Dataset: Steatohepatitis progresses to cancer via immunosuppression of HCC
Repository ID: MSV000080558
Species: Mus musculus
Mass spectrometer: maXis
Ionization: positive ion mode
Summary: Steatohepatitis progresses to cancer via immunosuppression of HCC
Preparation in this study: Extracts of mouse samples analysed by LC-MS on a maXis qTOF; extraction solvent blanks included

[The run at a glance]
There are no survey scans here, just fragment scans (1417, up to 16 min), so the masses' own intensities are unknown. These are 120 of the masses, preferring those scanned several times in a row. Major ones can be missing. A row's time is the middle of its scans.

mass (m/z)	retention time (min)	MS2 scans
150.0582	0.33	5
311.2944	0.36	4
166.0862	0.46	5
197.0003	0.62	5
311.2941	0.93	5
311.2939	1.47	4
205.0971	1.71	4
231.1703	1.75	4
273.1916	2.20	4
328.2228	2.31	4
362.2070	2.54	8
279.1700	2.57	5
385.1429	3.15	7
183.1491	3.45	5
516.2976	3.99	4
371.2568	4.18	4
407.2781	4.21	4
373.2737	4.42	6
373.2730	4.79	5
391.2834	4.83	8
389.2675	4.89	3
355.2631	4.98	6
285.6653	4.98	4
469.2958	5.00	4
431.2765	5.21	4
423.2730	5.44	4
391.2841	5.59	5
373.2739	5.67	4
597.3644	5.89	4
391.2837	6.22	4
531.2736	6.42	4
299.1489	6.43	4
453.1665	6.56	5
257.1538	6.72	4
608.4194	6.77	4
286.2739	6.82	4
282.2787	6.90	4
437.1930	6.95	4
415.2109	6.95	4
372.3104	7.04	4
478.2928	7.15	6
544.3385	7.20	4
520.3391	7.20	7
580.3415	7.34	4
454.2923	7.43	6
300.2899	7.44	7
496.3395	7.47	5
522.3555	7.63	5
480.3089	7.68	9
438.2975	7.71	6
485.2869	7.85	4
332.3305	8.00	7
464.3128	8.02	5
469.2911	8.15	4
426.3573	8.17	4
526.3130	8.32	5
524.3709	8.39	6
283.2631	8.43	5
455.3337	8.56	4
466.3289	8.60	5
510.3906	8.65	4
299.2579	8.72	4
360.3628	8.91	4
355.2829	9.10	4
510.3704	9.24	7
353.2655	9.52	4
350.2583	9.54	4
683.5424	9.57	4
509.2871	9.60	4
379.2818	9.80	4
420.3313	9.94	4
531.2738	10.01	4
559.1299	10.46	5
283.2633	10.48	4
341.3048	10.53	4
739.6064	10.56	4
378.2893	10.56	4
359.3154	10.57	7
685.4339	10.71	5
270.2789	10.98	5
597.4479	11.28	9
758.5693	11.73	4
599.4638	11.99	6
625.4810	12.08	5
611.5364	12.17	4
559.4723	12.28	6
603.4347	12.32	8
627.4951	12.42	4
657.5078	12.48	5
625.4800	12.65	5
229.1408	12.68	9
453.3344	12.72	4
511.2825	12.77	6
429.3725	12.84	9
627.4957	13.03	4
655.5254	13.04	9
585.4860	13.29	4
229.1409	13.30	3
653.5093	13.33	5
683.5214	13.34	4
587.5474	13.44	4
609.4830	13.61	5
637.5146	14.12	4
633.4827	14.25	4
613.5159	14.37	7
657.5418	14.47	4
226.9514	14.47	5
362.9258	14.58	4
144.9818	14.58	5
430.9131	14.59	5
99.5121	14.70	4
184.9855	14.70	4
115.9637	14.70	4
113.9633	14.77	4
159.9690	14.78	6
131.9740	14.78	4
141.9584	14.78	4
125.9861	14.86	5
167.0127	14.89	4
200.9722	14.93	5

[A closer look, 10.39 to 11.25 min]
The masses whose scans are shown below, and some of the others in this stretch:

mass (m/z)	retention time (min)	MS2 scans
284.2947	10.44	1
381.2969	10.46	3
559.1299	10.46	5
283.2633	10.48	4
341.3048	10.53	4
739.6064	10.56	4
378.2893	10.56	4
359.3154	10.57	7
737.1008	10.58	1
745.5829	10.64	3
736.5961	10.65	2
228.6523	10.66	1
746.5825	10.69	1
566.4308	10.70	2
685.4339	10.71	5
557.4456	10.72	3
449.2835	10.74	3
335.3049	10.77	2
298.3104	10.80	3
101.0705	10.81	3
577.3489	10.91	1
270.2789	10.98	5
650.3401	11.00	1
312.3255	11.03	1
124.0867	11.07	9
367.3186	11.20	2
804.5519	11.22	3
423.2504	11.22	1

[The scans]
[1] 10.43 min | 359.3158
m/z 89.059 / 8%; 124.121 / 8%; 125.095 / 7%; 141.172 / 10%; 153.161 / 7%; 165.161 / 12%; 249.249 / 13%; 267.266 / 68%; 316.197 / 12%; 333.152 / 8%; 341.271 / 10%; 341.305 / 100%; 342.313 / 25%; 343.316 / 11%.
Ion C21H43O4+, likely [M+H]+ of C21H42O4; structure open. Likely class: Glycerolipids.
Peaks:
125.095 = C8H13O+
267.266 = C18H35O+ (C3H8O3 lost)
341.305 = C21H41O3+ (H2O lost)

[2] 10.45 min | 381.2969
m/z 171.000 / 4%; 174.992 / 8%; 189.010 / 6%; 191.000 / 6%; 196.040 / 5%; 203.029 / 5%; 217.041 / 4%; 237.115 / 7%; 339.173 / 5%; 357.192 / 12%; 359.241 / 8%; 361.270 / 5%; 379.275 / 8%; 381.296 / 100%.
Best ion formula, uncertain: C21H42NaO4+. This scan alone may not settle the call.

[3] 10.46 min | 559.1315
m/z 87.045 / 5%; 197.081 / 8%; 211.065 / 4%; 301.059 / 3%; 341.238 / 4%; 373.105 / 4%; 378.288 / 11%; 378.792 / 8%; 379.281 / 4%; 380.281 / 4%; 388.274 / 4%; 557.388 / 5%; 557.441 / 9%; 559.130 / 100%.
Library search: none. Formula: undetermined. Fragments with one fitting formula: 87.045 C4H7O2+.

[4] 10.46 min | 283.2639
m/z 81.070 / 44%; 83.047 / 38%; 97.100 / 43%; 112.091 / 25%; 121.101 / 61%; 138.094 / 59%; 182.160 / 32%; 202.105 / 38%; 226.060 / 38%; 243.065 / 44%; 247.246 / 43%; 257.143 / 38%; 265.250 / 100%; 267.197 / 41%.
Tentatively the lipid FA 18:1 (C18H34O2, [M+H]+). Some main peaks are unassigned, so the spectrum may be mixed.

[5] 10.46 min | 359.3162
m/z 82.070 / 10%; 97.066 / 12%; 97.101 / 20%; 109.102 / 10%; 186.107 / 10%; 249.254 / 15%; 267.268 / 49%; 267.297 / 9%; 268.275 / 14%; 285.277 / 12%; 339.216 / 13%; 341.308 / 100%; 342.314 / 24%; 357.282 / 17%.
Tentatively the lipid MG 18:0 (C21H42O4, [M+H]+).
Peaks:
97.066 = C6H9O+
97.101 = C7H13+
109.102 = C8H13+
267.268 = C18H35O+ (C3H8O3 lost)
285.277 = C18H37O2+ (C3H6O2 lost)
341.308 = C21H41O3+ (H2O lost)

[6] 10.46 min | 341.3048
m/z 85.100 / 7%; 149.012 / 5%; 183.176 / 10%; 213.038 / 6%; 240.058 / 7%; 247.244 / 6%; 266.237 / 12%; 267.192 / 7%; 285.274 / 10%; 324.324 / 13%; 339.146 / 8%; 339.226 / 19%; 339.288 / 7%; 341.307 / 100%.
Best ion formula, uncertain: C21H41O3+. This scan alone may not settle the call.

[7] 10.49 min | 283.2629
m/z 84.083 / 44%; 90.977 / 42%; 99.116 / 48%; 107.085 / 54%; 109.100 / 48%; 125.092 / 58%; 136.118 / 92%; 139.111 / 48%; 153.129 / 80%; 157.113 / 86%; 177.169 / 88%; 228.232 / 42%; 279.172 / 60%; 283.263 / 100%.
The ion is C18H35O2+. This scan alone may not settle the call. Some main peaks are unassigned, so the spectrum may be mixed.

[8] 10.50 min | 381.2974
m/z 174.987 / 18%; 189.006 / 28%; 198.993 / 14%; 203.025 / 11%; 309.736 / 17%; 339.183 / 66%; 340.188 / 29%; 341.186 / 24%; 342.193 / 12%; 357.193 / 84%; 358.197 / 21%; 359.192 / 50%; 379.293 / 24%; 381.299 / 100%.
Best ion formula, uncertain: C21H42NaO4+. This scan alone may not settle the call. Some main peaks are unassigned, so the spectrum may be mixed.

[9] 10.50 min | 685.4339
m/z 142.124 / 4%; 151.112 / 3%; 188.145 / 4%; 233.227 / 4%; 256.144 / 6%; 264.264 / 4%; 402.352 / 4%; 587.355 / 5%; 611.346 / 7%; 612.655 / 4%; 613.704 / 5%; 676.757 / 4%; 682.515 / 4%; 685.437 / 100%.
The ion is C42H63NaO4P+. This ion alone may not settle the call.

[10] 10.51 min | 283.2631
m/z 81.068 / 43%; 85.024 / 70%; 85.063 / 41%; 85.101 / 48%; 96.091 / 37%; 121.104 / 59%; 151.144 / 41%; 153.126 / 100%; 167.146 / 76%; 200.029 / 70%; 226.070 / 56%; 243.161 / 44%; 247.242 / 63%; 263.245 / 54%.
Best ion formula, uncertain: C18H35O2+. Some main peaks are unassigned, so the spectrum may be mixed.

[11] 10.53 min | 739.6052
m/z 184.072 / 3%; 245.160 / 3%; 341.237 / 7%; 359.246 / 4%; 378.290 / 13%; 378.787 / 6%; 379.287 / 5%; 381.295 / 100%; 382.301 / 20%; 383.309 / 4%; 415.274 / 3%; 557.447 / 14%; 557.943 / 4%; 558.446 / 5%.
Appears at about the same time as scan 5, and the two masses fit one molecule, C21H42O4, as [M+H]+ there and [2M+Na]+ here. So this ion is probably C42H84NaO8+.
Peaks:
379.287 = C23H39O4+
381.295 = C21H42NaO4+
557.447 = C32H61O7+

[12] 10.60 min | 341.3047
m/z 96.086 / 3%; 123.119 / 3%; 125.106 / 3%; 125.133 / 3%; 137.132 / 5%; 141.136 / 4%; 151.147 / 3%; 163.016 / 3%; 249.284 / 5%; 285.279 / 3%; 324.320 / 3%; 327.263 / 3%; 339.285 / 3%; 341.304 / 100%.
The ion is C21H41O3+. This scan alone may not settle the call.

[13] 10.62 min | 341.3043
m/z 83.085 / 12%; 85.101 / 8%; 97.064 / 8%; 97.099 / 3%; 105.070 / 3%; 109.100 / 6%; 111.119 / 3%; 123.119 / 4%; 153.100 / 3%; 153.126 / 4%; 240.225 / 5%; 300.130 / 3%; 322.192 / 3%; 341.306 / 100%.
Best ion formula, uncertain: C21H41O3+.
Ranked candidates for C21H40O3 [M+H]+:
24% Glycidyl stearate, CCCCCCCCCCCCCCCCCC(=O)OCC1CO1
5% 3-oxo-heneicosanoic acid, CCCCCCCCCCCCCCCCCCC(=O)CC(=O)O
5% 3-hydroxypropyl (E)-octadec-9-enoate, CCCCCCCCC=CCCCCCCCC(=O)OCCCO
66% none of these
Peaks:
83.085 = C6H11+
85.101 = C6H13+
97.064 = C6H9O+
105.070 = C8H9+
109.100 = C8H13+
153.126 = C10H17O+
341.306 = C21H41O3+ (precursor)

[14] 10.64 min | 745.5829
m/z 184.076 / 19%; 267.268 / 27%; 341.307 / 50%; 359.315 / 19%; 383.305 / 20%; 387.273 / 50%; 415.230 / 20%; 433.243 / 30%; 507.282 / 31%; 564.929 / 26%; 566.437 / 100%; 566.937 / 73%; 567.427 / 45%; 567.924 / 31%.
Best ion formula, uncertain: C41H82N2O7P+. This scan alone may not settle the call.

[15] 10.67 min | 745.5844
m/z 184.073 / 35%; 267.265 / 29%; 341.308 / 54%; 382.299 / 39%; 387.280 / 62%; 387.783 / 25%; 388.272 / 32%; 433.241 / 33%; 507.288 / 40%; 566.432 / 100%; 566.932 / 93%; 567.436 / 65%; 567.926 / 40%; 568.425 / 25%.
Best ion formula, uncertain: C41H82N2O7P+. This scan alone may not settle the call.
Peaks:
184.073 = C5H15NO4P+
267.265 = C18H35O+
433.241 = C20H38N2O6P+

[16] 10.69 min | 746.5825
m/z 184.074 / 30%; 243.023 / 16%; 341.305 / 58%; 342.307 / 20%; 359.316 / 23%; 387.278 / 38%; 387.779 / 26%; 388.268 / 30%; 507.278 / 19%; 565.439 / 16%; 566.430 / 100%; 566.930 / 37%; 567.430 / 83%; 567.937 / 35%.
Best ion formula, uncertain: C41H82N2O7P+.

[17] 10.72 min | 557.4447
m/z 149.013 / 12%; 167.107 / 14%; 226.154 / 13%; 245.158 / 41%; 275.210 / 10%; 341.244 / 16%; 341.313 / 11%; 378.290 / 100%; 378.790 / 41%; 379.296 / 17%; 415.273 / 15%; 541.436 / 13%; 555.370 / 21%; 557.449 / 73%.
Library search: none. Formula: undetermined.

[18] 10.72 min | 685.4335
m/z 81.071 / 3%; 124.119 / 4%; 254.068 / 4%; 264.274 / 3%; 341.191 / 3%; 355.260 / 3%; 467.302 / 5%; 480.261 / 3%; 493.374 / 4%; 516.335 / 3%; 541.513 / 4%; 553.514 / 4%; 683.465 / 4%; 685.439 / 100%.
Best ion formula, uncertain: C42H63NaO4P+. This ion alone may not settle the call.

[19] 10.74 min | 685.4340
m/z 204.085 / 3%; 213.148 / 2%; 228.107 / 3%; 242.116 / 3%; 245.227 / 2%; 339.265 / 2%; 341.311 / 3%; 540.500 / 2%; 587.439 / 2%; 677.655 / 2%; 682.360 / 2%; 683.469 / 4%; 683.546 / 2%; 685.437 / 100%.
The ion is C42H63NaO4P+. This ion alone may not settle the call.

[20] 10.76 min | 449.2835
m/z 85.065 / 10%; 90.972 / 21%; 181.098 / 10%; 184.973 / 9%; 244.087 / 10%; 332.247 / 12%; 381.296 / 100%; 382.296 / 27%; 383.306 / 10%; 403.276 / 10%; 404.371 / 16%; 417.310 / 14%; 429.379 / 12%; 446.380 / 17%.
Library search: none. Tentative formulas, best first: C25H41N2O3S+, score 0.21.

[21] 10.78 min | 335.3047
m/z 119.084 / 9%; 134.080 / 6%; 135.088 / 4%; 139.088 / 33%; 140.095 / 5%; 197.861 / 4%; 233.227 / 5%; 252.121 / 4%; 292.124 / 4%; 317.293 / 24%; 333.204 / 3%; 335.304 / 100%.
Best ion formula, uncertain: C21H39N2O+. This scan alone may not settle the call.
Peaks:
119.084 = C9H11+
139.088 = C7H11N2O+
233.227 = C17H29+
317.293 = C21H37N2+ (H2O lost)
335.304 = C21H39N2O+ (precursor)

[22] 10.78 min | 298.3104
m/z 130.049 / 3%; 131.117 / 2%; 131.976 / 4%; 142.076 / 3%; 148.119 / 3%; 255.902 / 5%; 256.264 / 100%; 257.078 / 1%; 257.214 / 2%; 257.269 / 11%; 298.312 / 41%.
Ion C19H40NO+, likely [M+H]+ of C19H39NO; structure open.
Ranked candidates for C19H39NO [M+H]+:
28% Palmitoylisopropylamide, CCCCCCCCCCCCCCCC(=O)NC(C)C
72% none of these
Peaks:
256.264 = C16H34NO+ (C3H6 lost)
298.312 = C19H40NO+ (precursor)

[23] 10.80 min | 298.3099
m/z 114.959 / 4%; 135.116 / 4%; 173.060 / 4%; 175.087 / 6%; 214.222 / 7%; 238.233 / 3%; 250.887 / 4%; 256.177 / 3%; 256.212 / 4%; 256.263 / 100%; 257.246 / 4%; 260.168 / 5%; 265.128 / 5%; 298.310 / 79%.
Ion C19H40NO+, likely [M+H]+ of C19H39NO; structure open.
Ranked candidates for C19H39NO [M+H]+:
11% Hexadecanoic acid propylamide, CCCCCCCCCCCCCCCC(=O)NCCC
8% Palmitoylisopropylamide, CCCCCCCCCCCCCCCC(=O)NC(C)C
81% none of these
Peaks:
135.116 = C10H15+
256.263 = C16H34NO+ (C3H6 lost)
298.310 = C19H40NO+ (precursor)

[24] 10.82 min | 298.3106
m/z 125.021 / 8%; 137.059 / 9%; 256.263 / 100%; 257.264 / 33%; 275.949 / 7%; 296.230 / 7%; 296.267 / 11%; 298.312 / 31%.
Ion C19H40NO+, likely [M+H]+ of C19H39NO; structure open.
Ranked candidates for C19H39NO [M+H]+:
20% Hexadecanoic acid propylamide, CCCCCCCCCCCCCCCC(=O)NCCC
7% Palmitoylisopropylamide, CCCCCCCCCCCCCCCC(=O)NC(C)C
73% none of these
Peaks:
256.263 = C16H34NO+ (C3H6 lost)
298.312 = C19H40NO+ (precursor)

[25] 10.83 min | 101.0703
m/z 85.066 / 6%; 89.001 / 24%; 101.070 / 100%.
Best ion formula, uncertain: C4H9N2O+. This scan alone may not settle the call.

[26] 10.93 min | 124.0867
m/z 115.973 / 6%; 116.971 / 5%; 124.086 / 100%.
Best ion formula, uncertain: C6H10N3+. This scan alone may not settle the call.

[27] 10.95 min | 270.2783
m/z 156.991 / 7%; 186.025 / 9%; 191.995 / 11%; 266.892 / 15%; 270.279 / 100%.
Best ion formula, uncertain: C17H36NO+. This scan alone may not settle the call.

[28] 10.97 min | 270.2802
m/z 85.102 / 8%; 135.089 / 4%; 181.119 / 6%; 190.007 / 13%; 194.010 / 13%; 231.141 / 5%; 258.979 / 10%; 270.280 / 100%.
Best ion formula, uncertain: C17H36NO+. This scan alone may not settle the call.

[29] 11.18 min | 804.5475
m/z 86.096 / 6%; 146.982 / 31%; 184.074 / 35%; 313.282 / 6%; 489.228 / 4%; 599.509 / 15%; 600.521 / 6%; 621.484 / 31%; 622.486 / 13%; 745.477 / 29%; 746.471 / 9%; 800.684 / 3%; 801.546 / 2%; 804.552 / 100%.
The ion is C44H80NNaO8P+.
Peaks:
86.096 = C5H12N+
745.477 = C41H71NaO8P+ (C3H9N lost)
746.471 = C40H70NNaO8P+ (C4H10 lost)
804.552 = C44H80NNaO8P+ (precursor)

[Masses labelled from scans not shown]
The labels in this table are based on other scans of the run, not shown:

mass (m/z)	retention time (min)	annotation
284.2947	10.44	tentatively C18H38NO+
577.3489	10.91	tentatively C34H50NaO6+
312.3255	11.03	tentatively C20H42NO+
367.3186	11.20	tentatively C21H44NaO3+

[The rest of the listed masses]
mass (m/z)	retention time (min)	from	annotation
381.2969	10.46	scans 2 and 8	tentatively C21H42NaO4+
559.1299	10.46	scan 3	not assigned
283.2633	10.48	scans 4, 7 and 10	tentatively FA 18:1, C18H34O2 [M+H]+ (the spectrum may be mixed)
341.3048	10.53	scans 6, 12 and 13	tentatively C21H41O3+
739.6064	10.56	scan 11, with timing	probably [2M+Na]+ of the molecule that gives 359.3154 (tentatively MG 18:0)
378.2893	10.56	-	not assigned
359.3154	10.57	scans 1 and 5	tentatively MG 18:0, C21H42O4 [M+H]+
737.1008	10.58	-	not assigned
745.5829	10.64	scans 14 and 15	tentatively C41H82N2O7P+
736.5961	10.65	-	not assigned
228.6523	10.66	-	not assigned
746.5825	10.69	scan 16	perhaps an isotope peak of C41H82N2O7P+
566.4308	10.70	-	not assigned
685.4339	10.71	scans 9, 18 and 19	probably C42H63NaO4P+
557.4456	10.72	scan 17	not assigned
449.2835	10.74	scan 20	not assigned
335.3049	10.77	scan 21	tentatively C21H39N2O+
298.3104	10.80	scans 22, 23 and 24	probably C19H39NO [M+H]+
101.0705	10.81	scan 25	tentatively C4H9N2O+
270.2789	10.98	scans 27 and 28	tentatively C17H36NO+
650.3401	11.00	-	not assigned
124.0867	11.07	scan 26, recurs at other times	tentatively C6H10N3+ (perhaps background, or a peak's tail)
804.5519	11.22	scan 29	C44H80NNaO8P+
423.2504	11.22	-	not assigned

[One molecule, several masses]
- At 10.57 min, 2 masses probably come from one molecule, tentatively MG 18:0 (C21H42O4): 359.3154 [M+H]+ and 739.6064 [2M+Na]+.